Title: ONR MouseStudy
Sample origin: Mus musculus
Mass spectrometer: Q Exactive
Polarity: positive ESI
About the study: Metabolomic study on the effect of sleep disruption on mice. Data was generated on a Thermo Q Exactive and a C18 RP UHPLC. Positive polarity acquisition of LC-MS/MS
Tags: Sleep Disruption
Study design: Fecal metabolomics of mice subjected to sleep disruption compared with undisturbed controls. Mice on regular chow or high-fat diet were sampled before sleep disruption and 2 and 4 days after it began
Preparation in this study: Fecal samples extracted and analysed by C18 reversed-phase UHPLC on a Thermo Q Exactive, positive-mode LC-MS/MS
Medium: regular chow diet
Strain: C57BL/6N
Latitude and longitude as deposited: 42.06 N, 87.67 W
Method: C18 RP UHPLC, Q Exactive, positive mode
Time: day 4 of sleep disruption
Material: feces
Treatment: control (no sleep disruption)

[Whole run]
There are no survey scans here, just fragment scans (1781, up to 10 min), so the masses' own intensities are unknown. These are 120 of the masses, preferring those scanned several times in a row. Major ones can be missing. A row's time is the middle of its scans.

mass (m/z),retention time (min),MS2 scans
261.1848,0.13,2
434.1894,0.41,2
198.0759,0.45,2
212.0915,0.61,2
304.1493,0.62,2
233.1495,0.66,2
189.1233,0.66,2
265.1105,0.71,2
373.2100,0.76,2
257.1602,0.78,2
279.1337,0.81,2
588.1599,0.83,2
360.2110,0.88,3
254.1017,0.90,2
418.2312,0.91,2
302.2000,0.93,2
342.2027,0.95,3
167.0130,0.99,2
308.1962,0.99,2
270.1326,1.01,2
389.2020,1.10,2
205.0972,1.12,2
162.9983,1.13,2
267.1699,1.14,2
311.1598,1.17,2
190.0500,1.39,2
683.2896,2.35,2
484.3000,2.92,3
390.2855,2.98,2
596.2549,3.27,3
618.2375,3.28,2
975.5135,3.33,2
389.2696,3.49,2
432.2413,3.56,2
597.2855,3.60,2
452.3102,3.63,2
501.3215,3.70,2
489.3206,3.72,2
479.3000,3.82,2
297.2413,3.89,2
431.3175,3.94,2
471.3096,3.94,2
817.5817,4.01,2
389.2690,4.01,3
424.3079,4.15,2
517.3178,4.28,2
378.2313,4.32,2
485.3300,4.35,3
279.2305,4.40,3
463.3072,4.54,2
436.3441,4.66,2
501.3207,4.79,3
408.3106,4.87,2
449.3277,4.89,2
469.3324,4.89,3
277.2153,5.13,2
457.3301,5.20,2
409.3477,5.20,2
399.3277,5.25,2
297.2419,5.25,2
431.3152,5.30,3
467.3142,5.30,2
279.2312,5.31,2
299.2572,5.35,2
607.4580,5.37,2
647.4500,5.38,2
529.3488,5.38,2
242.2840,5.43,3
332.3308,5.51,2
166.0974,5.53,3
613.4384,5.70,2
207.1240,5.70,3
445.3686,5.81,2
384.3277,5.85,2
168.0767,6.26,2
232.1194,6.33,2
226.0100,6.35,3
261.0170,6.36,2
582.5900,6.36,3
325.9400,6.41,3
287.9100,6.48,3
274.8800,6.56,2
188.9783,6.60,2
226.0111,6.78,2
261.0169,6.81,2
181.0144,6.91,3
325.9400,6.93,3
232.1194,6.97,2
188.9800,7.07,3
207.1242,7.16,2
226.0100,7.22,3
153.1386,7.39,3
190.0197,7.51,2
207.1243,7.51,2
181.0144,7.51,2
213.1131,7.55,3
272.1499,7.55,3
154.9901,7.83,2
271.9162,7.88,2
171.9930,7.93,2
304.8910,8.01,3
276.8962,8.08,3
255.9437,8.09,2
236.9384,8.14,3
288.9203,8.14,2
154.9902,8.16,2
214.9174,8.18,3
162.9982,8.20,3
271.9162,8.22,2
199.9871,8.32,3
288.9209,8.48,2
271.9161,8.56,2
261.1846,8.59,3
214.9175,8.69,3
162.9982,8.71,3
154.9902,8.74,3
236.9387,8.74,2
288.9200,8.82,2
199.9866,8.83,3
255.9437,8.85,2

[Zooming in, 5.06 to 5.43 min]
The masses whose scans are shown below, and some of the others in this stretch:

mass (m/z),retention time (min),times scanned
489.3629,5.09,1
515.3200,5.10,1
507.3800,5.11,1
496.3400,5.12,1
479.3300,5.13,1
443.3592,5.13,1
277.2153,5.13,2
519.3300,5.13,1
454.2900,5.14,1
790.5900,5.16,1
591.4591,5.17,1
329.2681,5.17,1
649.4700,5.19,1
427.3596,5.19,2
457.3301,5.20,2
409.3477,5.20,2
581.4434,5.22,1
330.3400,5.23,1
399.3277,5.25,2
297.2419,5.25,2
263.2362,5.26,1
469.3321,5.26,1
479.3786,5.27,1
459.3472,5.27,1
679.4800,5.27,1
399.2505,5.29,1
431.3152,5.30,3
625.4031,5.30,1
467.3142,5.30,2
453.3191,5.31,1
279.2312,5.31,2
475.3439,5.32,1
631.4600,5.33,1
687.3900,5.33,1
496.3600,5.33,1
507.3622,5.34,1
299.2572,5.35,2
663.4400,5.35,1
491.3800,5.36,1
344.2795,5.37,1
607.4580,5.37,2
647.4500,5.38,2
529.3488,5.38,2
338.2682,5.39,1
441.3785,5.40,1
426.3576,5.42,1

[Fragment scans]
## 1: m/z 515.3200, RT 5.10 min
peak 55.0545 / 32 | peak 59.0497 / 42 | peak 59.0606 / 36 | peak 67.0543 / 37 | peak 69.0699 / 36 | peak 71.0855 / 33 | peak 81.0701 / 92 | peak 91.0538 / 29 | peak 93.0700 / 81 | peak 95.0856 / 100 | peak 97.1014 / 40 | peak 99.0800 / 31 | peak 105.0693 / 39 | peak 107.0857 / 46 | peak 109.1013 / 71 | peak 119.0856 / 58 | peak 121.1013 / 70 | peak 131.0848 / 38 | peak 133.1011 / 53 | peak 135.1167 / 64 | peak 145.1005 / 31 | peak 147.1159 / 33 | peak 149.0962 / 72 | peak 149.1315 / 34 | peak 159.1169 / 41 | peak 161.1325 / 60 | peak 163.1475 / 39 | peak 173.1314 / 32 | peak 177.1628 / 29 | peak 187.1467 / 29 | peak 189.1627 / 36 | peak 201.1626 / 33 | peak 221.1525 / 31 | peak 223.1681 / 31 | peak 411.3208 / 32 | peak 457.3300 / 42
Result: Ranked ion formulas (unconfirmed): C27H47O9+, score 0.40. Fragments with one fitting formula: 161.1325 C12H17+, 159.1169 C12H15+, 135.1167 C10H15+, 133.1011 C10H13+, 119.0856 C9H11+, 109.1013 C8H13+, 107.0857 C8H11+, 105.0693 C8H9+, 97.1014 C7H13+, 95.0856 C7H11+, 93.0700 C7H9+, 91.0538 C7H7+, 81.0701 C6H9+, 71.0855 C5H11+, 69.0699 C5H9+, 67.0543 C5H7+, 59.0606 C2H7N2+, 59.0497 C3H7O+, 55.0545 C4H7+. Commonly read as 91.0538 (benzyl or tropylium), though other structures fit.

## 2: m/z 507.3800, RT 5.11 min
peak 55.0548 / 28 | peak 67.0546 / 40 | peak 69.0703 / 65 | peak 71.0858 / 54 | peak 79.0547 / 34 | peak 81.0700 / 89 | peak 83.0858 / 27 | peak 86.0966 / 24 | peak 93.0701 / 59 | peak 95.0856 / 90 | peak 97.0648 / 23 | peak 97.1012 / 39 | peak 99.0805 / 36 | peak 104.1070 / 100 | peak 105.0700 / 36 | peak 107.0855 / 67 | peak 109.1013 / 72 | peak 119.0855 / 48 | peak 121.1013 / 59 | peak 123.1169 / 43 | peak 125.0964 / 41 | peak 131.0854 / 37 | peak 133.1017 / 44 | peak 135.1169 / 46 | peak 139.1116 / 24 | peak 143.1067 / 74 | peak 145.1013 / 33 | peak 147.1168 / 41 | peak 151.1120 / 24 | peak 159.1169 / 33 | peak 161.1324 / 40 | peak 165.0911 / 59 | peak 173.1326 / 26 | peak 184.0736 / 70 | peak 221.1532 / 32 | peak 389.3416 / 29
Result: Ranked ion formulas (unconfirmed): C29H51N2O5+, score 0.26. Fragments with one fitting formula: 173.1326 C13H17+, 161.1324 C12H17+, 159.1169 C12H15+, 147.1168 C11H15+, 145.1013 C11H13+, 135.1169 C10H15+, 133.1017 C10H13+, 131.0854 C10H11+, 123.1169 C9H15+, 119.0855 C9H11+, 109.1013 C8H13+, 107.0855 C8H11+, 105.0700 C8H9+, 104.1070 C5H14NO+, 97.1012 C7H13+, 95.0856 C7H11+, 93.0701 C7H9+, 86.0966 C5H12N+, 83.0858 C6H11+, 81.0700 C6H9+, 79.0547 C6H7+, 71.0858 C5H11+, 69.0703 C5H9+, 67.0546 C5H7+, 55.0548 C4H7+. Commonly read as 104.1070 (choline), though other structures fit.

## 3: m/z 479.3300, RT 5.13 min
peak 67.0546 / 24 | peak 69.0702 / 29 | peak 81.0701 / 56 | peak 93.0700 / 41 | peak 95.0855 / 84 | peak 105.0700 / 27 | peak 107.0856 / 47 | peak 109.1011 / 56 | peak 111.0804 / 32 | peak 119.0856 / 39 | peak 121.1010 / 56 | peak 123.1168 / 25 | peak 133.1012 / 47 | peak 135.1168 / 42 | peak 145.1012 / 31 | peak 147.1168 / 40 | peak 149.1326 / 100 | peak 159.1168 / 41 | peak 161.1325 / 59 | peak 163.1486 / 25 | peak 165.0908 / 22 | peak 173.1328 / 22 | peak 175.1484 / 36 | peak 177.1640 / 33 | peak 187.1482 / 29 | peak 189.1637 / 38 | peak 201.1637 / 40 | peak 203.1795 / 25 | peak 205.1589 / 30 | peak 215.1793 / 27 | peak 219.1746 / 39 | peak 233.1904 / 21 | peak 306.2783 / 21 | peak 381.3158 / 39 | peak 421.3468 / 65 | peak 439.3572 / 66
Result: Fragments with one fitting formula: 173.1328 C13H17+, 163.1486 C12H19+, 161.1325 C12H17+, 159.1168 C12H15+, 149.1326 C11H17+, 147.1168 C11H15+, 145.1012 C11H13+, 135.1168 C10H15+, 133.1012 C10H13+, 123.1168 C9H15+, 119.0856 C9H11+, 109.1011 C8H13+, 107.0856 C8H11+, 105.0700 C8H9+, 95.0855 C7H11+, 93.0700 C7H9+, 81.0701 C6H9+, 69.0702 C5H9+, 67.0546 C5H7+.

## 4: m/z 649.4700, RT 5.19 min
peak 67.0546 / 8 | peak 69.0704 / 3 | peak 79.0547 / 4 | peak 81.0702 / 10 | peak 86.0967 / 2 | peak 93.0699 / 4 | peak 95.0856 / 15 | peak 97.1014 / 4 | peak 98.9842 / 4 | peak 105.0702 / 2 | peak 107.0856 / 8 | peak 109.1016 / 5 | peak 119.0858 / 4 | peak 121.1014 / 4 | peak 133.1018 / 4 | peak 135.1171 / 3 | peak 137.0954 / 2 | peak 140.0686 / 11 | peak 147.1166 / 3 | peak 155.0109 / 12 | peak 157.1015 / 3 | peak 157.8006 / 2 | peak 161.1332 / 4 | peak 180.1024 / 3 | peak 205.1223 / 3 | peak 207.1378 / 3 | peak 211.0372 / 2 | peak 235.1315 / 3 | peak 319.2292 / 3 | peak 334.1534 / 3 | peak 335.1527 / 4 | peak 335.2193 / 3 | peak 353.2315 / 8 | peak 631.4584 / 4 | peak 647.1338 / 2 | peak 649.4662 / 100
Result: Mass differences fit H2O to 631.4584. Fragments with one fitting formula: 161.1332 C12H17+, 157.1015 C12H13+, 147.1166 C11H15+, 135.1171 C10H15+, 133.1018 C10H13+, 119.0858 C9H11+, 109.1016 C8H13+, 107.0856 C8H11+, 105.0702 C8H9+, 97.1014 C7H13+, 95.0856 C7H11+, 93.0699 C7H9+, 86.0967 C5H12N+, 81.0702 C6H9+, 79.0547 C6H7+, 69.0704 C5H9+, 67.0546 C5H7+. Commonly read as 86.0967 (leucine or isoleucine immonium), though other structures fit.

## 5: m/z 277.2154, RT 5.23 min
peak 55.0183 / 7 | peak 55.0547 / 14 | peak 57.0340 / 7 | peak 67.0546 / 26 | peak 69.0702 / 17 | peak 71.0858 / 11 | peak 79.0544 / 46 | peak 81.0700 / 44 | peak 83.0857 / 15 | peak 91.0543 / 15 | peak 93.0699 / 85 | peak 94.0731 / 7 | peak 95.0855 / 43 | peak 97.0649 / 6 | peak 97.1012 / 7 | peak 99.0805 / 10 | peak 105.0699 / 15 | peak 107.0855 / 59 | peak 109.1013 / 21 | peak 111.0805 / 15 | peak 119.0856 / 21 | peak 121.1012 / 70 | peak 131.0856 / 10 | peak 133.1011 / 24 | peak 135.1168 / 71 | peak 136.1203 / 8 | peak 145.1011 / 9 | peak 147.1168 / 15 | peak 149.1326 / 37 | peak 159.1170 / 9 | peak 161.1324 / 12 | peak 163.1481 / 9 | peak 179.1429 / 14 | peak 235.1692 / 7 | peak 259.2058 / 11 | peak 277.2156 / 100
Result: Ion formula probably C16H30NaO2+. This ion alone may not settle the call.
Fragment ions:
  55.0183 = C3H3O+
  55.0547 = C4H7+
  57.0340 = C3H5O+
  67.0546 = C5H7+
  69.0702 = C5H9+
  71.0858 = C5H11+
  79.0544 = C6H7+
  81.0700 = C6H9+
  83.0857 = C6H11+
  91.0543 = C7H7+
  93.0699 = C7H9+
  95.0855 = C7H11+
  97.0649 = C6H9O+
  97.1012 = C7H13+
  99.0805 = C6H11O+
  105.0699 = C8H9+
  107.0855 = C8H11+
  109.1013 = C8H13+
  111.0805 = C7H11O+
  119.0856 = C9H11+
  133.1011 = C10H13+
  135.1168 = C10H15+
  147.1168 = C11H15+
  149.1326 = C11H17+
  163.1481 = C12H19+
  179.1429 = C12H19O+
  277.2156 = precursor

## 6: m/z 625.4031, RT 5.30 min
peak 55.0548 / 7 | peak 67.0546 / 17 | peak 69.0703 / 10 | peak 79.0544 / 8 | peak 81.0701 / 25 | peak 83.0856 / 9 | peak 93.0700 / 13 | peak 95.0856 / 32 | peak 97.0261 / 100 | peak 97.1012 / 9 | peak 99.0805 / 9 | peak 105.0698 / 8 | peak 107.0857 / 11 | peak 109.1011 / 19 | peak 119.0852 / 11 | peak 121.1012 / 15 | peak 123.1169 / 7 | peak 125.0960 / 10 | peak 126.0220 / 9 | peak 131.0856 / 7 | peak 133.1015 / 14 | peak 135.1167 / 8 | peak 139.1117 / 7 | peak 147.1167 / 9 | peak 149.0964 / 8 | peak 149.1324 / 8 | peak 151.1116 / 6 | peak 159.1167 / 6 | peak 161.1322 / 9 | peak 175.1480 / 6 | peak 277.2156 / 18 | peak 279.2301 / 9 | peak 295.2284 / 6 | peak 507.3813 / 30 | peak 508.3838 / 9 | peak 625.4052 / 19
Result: Ion formula probably C36H58NaO7+. A better scan would help confirm this.
Fragment ions:
  55.0548 = C4H7+
  67.0546 = C5H7+
  69.0703 = C5H9+
  79.0544 = C6H7+
  81.0701 = C6H9+
  83.0856 = C6H11+
  93.0700 = C7H9+
  95.0856 = C7H11+
  97.0261 = C3H6NaO2+
  97.1012 = C7H13+
  99.0805 = C6H11O+
  105.0698 = C8H9+
  107.0857 = C8H11+
  109.1011 = C8H13+
  119.0852 = C9H11+
  123.1169 = C9H15+
  125.0960 = C8H13O+
  131.0856 = C10H11+
  133.1015 = C10H13+
  135.1167 = C10H15+
  139.1117 = C9H15O+
  147.1167 = C11H15+
  149.0964 = C10H13O+
  149.1324 = C11H17+
  151.1116 = C10H15O+
  159.1167 = C12H15+
  161.1322 = C12H17+
  175.1480 = C13H19+
  295.2284 = C18H31O3+
  625.4052 = precursor

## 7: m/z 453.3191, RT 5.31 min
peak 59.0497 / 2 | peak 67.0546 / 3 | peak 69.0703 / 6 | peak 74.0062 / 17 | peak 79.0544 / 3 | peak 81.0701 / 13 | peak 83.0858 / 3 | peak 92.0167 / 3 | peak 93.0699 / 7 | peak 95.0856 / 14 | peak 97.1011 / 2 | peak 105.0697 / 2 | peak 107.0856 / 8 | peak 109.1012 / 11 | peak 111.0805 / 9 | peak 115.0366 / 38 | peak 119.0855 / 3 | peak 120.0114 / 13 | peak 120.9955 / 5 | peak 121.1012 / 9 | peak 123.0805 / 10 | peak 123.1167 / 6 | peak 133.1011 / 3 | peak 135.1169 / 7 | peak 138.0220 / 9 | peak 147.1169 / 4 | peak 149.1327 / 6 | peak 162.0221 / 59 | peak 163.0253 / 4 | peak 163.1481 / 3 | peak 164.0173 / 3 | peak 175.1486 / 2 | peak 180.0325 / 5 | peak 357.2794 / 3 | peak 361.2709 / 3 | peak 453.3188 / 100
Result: Ion formula probably C24H46NaO6+. A better scan would help confirm this.
Fragment ions:
  59.0497 = C3H7O+
  67.0546 = C5H7+
  69.0703 = C5H9+
  79.0544 = C6H7+
  81.0701 = C6H9+
  83.0858 = C6H11+
  93.0699 = C7H9+
  95.0856 = C7H11+
  105.0697 = C8H9+
  107.0856 = C8H11+
  109.1012 = C8H13+
  111.0805 = C7H11O+
  115.0366 = C3H8NaO3+
  119.0855 = C9H11+
  123.0805 = C8H11O+
  123.1167 = C9H15+
  133.1011 = C10H13+
  135.1169 = C10H15+
  147.1169 = C11H15+
  149.1327 = C11H17+
  163.1481 = C12H19+
  357.2794 = C24H37O2+
  361.2709 = C21H38NaO3+
  453.3188 = precursor

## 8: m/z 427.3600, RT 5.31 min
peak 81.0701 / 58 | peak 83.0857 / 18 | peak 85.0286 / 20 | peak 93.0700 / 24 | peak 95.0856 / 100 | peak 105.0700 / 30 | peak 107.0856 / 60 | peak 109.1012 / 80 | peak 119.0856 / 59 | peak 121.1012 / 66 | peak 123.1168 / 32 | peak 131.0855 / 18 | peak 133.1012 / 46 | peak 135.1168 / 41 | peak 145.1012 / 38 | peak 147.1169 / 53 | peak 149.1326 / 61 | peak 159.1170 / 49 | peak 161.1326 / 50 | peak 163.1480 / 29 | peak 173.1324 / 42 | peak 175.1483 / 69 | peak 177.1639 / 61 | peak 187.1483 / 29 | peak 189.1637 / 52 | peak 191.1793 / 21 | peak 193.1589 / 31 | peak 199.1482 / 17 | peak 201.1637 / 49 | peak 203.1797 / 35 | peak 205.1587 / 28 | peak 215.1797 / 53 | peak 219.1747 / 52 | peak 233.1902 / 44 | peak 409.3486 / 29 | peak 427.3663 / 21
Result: Ion formula probably C29H47O2+. A better scan would help confirm this.
Fragment ions:
  81.0701 = C6H9+
  83.0857 = C6H11+
  85.0286 = C4H5O2+
  93.0700 = C7H9+
  95.0856 = C7H11+
  105.0700 = C8H9+
  107.0856 = C8H11+
  109.1012 = C8H13+
  119.0856 = C9H11+
  123.1168 = C9H15+
  131.0855 = C10H11+
  133.1012 = C10H13+
  135.1168 = C10H15+
  145.1012 = C11H13+
  147.1169 = C11H15+
  149.1326 = C11H17+
  159.1170 = C12H15+
  161.1326 = C12H17+
  163.1480 = C12H19+
  173.1324 = C13H17+
  175.1483 = C13H19+
  177.1639 = C13H21+
  187.1483 = C14H19+
  189.1637 = C14H21+
  191.1793 = C14H23+
  193.1589 = C13H21O+
  199.1482 = C15H19+
  201.1637 = C15H21+
  203.1797 = C15H23+
  205.1587 = C14H21O+
  215.1797 = C16H23+
  219.1747 = C15H23O+
  233.1902 = C16H25O+
  409.3486 = C29H45O+

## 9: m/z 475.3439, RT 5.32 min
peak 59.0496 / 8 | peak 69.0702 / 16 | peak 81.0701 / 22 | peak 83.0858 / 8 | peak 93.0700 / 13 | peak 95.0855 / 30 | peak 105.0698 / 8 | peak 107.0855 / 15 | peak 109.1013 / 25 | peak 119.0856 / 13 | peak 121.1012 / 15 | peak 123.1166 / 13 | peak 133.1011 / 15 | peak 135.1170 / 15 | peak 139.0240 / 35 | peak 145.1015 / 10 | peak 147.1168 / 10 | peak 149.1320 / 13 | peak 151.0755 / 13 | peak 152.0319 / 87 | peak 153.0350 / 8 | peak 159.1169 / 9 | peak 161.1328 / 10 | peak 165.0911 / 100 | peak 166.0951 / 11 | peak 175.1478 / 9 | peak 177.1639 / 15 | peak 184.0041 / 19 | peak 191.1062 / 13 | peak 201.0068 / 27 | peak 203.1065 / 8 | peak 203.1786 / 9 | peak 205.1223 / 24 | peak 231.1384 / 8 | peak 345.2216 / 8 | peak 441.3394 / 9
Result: Ion formula probably C29H47O5+.
Fragment ions:
  59.0496 = C3H7O+
  69.0702 = C5H9+
  81.0701 = C6H9+
  83.0858 = C6H11+
  93.0700 = C7H9+
  95.0855 = C7H11+
  105.0698 = C8H9+
  107.0855 = C8H11+
  109.1013 = C8H13+
  119.0856 = C9H11+
  123.1166 = C9H15+
  133.1011 = C10H13+
  135.1170 = C10H15+
  145.1015 = C11H13+
  147.1168 = C11H15+
  149.1320 = C11H17+
  151.0755 = C9H11O2+
  159.1169 = C12H15+
  161.1328 = C12H17+
  165.0911 = C10H13O2+
  175.1478 = C13H19+
  177.1639 = C13H21+
  191.1062 = C12H15O2+
  203.1065 = C13H15O2+
  203.1786 = C15H23+
  205.1223 = C13H17O2+
  231.1384 = C15H19O2+

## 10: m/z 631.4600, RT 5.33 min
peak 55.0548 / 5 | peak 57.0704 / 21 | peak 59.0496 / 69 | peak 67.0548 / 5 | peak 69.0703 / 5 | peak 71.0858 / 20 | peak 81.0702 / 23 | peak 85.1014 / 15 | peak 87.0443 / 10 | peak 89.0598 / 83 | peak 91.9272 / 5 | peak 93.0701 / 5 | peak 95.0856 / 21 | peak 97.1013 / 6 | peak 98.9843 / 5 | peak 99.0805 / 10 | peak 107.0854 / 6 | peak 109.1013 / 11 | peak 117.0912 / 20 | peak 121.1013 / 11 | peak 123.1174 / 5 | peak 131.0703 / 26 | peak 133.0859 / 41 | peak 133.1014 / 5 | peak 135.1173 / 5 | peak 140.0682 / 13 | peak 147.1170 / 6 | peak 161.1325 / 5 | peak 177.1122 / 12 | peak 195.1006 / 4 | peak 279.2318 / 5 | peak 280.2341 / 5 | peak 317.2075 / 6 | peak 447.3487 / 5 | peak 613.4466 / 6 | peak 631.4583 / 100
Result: Fragments with one fitting formula: 161.1325 C12H17+, 147.1170 C11H15+, 135.1173 C10H15+, 133.1014 C10H13+, 123.1174 C9H15+, 109.1013 C8H13+, 107.0854 C8H11+, 97.1013 C7H13+, 95.0856 C7H11+, 93.0701 C7H9+, 89.0598 C4H9O2+, 87.0443 C4H7O2+, 85.1014 C6H13+, 81.0702 C6H9+, 71.0858 C5H11+, 69.0703 C5H9+, 67.0548 C5H7+, 59.0496 C3H7O+, 57.0704 C4H9+, 55.0548 C4H7+. Commonly read as 89.0598 (polyethylene glycol unit), though other structures fit.

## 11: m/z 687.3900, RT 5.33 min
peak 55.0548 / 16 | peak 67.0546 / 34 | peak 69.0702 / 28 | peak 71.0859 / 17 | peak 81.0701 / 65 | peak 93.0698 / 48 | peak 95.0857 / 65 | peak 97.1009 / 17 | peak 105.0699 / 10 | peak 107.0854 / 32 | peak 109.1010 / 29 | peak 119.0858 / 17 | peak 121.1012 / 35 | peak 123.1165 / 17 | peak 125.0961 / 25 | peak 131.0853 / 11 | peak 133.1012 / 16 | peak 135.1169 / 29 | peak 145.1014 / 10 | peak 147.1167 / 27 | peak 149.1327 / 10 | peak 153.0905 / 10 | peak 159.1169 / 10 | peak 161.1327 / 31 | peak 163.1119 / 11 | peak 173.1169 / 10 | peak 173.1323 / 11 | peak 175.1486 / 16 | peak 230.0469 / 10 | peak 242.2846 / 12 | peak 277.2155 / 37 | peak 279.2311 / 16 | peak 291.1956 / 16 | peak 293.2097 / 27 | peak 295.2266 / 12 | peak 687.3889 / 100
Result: Fragments with one fitting formula: 173.1323 C13H17+, 161.1327 C12H17+, 159.1169 C12H15+, 149.1327 C11H17+, 147.1167 C11H15+, 145.1014 C11H13+, 135.1169 C10H15+, 133.1012 C10H13+, 131.0853 C10H11+, 123.1165 C9H15+, 119.0858 C9H11+, 109.1010 C8H13+, 107.0854 C8H11+, 105.0699 C8H9+, 97.1009 C7H13+, 95.0857 C7H11+, 93.0698 C7H9+, 81.0701 C6H9+, 71.0859 C5H11+, 69.0702 C5H9+, 67.0546 C5H7+, 55.0548 C4H7+.

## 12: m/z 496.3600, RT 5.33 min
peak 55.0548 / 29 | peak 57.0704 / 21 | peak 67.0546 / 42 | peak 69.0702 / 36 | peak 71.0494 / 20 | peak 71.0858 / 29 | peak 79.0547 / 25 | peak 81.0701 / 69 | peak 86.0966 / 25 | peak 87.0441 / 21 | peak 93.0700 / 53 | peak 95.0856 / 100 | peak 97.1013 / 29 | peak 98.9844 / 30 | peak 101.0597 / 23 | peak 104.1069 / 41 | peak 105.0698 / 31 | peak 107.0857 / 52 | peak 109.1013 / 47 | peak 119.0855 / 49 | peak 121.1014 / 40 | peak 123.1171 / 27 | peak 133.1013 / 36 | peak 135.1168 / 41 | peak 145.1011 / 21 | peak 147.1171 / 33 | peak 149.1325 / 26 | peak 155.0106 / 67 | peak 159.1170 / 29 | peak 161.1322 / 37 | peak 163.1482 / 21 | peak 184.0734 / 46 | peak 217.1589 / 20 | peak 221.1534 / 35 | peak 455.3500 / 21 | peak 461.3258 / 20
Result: Ranked ion formulas (unconfirmed): C26H51NNaO6+, score 0.11. Mass differences fit H2O + NH3 to 461.3258. Fragments with one fitting formula: 163.1482 C12H19+, 161.1322 C12H17+, 159.1170 C12H15+, 149.1325 C11H17+, 147.1171 C11H15+, 145.1011 C11H13+, 135.1168 C10H15+, 133.1013 C10H13+, 123.1171 C9H15+, 119.0855 C9H11+, 109.1013 C8H13+, 107.0857 C8H11+, 105.0698 C8H9+, 104.1069 C5H14NO+, 97.1013 C7H13+, 95.0856 C7H11+, 93.0700 C7H9+, 87.0441 C4H7O2+, 86.0966 C5H12N+, 81.0701 C6H9+, 79.0547 C6H7+, 71.0858 C5H11+, 69.0702 C5H9+, 67.0546 C5H7+, 57.0704 C4H9+, 55.0548 C4H7+. Commonly read as 104.1069 (choline), though other structures fit.

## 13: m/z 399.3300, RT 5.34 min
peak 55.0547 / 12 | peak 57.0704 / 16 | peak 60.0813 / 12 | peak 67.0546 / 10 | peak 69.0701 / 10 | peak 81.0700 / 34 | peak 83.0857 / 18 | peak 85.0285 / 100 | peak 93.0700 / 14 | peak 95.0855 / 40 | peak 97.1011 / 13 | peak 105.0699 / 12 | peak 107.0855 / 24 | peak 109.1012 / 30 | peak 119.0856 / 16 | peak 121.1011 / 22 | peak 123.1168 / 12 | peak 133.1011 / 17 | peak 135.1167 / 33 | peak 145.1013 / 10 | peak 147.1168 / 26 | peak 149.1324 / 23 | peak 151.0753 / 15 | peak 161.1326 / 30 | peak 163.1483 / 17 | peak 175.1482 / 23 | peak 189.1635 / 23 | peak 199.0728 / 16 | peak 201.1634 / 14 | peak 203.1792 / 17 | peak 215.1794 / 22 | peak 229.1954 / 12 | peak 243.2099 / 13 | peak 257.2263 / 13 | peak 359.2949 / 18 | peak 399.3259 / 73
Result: Fragments with one fitting formula: 163.1483 C12H19+, 161.1326 C12H17+, 149.1324 C11H17+, 147.1168 C11H15+, 145.1013 C11H13+, 135.1167 C10H15+, 133.1011 C10H13+, 123.1168 C9H15+, 119.0856 C9H11+, 109.1012 C8H13+, 107.0855 C8H11+, 105.0699 C8H9+, 97.1011 C7H13+, 95.0855 C7H11+, 93.0700 C7H9+, 85.0285 C4H5O2+, 83.0857 C6H11+, 81.0700 C6H9+, 69.0701 C5H9+, 67.0546 C5H7+, 60.0813 C3H10N+, 57.0704 C4H9+, 55.0547 C4H7+. Commonly read as 85.0285 (the acylcarnitine marker), though other structures fit.

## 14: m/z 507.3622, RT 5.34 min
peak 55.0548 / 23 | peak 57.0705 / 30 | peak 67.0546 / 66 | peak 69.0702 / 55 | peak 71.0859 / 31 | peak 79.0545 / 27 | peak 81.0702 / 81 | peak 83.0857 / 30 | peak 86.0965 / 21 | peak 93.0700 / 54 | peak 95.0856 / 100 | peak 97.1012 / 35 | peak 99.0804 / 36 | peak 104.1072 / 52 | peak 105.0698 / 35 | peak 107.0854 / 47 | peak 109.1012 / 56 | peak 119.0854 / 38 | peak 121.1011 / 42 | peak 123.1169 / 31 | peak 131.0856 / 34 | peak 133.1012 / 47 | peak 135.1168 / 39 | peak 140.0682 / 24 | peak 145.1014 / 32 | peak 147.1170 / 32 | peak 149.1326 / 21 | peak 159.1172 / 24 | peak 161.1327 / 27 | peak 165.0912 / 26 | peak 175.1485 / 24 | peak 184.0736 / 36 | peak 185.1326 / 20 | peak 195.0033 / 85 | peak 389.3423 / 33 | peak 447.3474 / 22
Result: Fragments with one fitting formula: 161.1327 C12H17+, 159.1172 C12H15+, 149.1326 C11H17+, 147.1170 C11H15+, 145.1014 C11H13+, 135.1168 C10H15+, 133.1012 C10H13+, 131.0856 C10H11+, 123.1169 C9H15+, 119.0854 C9H11+, 109.1012 C8H13+, 107.0854 C8H11+, 105.0698 C8H9+, 104.1072 C5H14NO+, 97.1012 C7H13+, 95.0856 C7H11+, 93.0700 C7H9+, 86.0965 C5H12N+, 83.0857 C6H11+, 81.0702 C6H9+, 79.0545 C6H7+, 71.0859 C5H11+, 69.0702 C5H9+, 67.0546 C5H7+, 57.0705 C4H9+, 55.0548 C4H7+. Commonly read as 104.1072 (choline), though other structures fit.

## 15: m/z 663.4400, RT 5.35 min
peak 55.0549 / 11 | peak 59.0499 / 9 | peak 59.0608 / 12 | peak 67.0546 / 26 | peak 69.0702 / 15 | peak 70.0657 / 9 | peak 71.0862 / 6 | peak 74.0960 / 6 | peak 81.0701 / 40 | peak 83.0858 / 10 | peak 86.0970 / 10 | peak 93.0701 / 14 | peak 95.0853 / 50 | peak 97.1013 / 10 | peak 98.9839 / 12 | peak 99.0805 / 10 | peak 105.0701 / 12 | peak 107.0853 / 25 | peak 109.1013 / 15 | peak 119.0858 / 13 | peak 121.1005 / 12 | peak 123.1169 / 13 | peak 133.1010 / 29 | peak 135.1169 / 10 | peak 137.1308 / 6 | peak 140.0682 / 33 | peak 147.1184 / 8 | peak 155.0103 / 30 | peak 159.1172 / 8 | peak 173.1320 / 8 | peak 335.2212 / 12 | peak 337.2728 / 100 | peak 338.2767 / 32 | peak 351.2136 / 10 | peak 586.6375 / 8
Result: Fragments with one fitting formula: 159.1172 C12H15+, 135.1169 C10H15+, 133.1010 C10H13+, 123.1169 C9H15+, 119.0858 C9H11+, 109.1013 C8H13+, 107.0853 C8H11+, 105.0701 C8H9+, 97.1013 C7H13+, 95.0853 C7H11+, 93.0701 C7H9+, 86.0970 C5H12N+, 83.0858 C6H11+, 81.0701 C6H9+, 74.0960 C4H12N+, 71.0862 C5H11+, 70.0657 C4H8N+, 69.0702 C5H9+, 67.0546 C5H7+, 59.0608 C2H7N2+, 59.0499 C3H7O+, 55.0549 C4H7+.

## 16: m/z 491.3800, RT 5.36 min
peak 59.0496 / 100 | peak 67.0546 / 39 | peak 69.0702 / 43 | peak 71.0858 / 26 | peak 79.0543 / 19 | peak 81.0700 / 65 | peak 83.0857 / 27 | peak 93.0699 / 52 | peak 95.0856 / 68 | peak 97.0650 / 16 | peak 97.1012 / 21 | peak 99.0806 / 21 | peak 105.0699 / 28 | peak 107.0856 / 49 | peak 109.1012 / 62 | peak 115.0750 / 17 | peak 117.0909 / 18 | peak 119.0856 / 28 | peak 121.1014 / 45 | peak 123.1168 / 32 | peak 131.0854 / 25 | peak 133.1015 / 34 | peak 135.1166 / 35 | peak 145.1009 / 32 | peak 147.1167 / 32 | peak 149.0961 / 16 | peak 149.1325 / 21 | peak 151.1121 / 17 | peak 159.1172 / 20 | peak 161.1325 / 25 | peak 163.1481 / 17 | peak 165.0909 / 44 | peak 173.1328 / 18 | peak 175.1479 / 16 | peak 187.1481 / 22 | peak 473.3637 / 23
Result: Ranked ion formulas (unconfirmed): C24H51N4O6+, score 0.18. Fragments with one fitting formula: 173.1328 C13H17+, 163.1481 C12H19+, 161.1325 C12H17+, 159.1172 C12H15+, 149.1325 C11H17+, 147.1167 C11H15+, 145.1009 C11H13+, 135.1166 C10H15+, 133.1015 C10H13+, 131.0854 C10H11+, 123.1168 C9H15+, 119.0856 C9H11+, 109.1012 C8H13+, 107.0856 C8H11+, 105.0699 C8H9+, 97.1012 C7H13+, 95.0856 C7H11+, 93.0699 C7H9+, 83.0857 C6H11+, 81.0700 C6H9+, 79.0543 C6H7+, 71.0858 C5H11+, 69.0702 C5H9+, 67.0546 C5H7+, 59.0496 C3H7O+.

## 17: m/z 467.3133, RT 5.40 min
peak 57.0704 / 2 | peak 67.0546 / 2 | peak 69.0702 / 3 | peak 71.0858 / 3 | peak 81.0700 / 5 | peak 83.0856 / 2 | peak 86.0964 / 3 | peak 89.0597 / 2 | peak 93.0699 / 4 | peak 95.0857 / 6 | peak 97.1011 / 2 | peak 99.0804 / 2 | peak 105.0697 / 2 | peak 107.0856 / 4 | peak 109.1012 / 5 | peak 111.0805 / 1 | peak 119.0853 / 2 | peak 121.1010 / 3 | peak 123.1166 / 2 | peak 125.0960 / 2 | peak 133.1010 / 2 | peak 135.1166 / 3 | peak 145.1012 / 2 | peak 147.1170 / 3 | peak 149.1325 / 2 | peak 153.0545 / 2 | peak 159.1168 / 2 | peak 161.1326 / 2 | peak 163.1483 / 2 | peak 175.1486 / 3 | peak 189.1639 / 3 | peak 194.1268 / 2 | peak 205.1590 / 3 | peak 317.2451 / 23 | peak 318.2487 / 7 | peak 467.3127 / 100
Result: Fragments with one fitting formula: 163.1483 C12H19+, 161.1326 C12H17+, 159.1168 C12H15+, 149.1325 C11H17+, 147.1170 C11H15+, 145.1012 C11H13+, 135.1166 C10H15+, 133.1010 C10H13+, 123.1166 C9H15+, 119.0853 C9H11+, 109.1012 C8H13+, 107.0856 C8H11+, 105.0697 C8H9+, 97.1011 C7H13+, 95.0857 C7H11+, 93.0699 C7H9+, 89.0597 C4H9O2+, 86.0964 C5H12N+, 83.0856 C6H11+, 81.0700 C6H9+, 71.0858 C5H11+, 69.0702 C5H9+, 67.0546 C5H7+, 57.0704 C4H9+.

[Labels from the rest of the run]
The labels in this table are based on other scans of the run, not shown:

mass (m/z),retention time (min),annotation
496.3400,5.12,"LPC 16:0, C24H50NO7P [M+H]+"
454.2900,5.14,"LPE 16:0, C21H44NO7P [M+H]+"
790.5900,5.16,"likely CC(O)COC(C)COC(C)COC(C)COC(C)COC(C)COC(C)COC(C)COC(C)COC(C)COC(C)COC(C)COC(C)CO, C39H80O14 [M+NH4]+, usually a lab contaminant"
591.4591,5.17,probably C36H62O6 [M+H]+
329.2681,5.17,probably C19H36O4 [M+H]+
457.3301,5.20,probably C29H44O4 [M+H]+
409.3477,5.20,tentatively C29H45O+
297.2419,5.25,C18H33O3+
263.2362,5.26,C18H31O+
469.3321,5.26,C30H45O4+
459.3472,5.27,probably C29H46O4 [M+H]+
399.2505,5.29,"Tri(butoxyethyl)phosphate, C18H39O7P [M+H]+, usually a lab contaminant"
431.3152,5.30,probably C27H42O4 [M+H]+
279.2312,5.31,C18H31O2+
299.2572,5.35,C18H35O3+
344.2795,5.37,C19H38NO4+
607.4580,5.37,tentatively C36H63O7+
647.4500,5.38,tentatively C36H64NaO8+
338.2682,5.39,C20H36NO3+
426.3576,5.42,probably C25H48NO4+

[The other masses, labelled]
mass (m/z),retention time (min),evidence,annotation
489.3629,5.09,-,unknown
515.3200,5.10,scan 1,unknown
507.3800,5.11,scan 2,unknown
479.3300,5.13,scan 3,unknown
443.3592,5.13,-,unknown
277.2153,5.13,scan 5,tentatively C16H30NaO2+
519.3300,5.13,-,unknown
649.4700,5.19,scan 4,unknown
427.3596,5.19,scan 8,tentatively C29H47O2+
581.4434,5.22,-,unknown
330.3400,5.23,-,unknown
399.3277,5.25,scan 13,unknown
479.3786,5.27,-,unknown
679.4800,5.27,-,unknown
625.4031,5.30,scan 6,tentatively C36H58NaO7+
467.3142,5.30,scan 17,unknown
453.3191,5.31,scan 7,tentatively C24H46NaO6+
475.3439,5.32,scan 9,tentatively C29H47O5+
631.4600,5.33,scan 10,unknown
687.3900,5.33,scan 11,unknown
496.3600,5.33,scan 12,unknown
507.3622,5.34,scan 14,unknown
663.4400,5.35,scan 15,unknown
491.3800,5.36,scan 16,unknown
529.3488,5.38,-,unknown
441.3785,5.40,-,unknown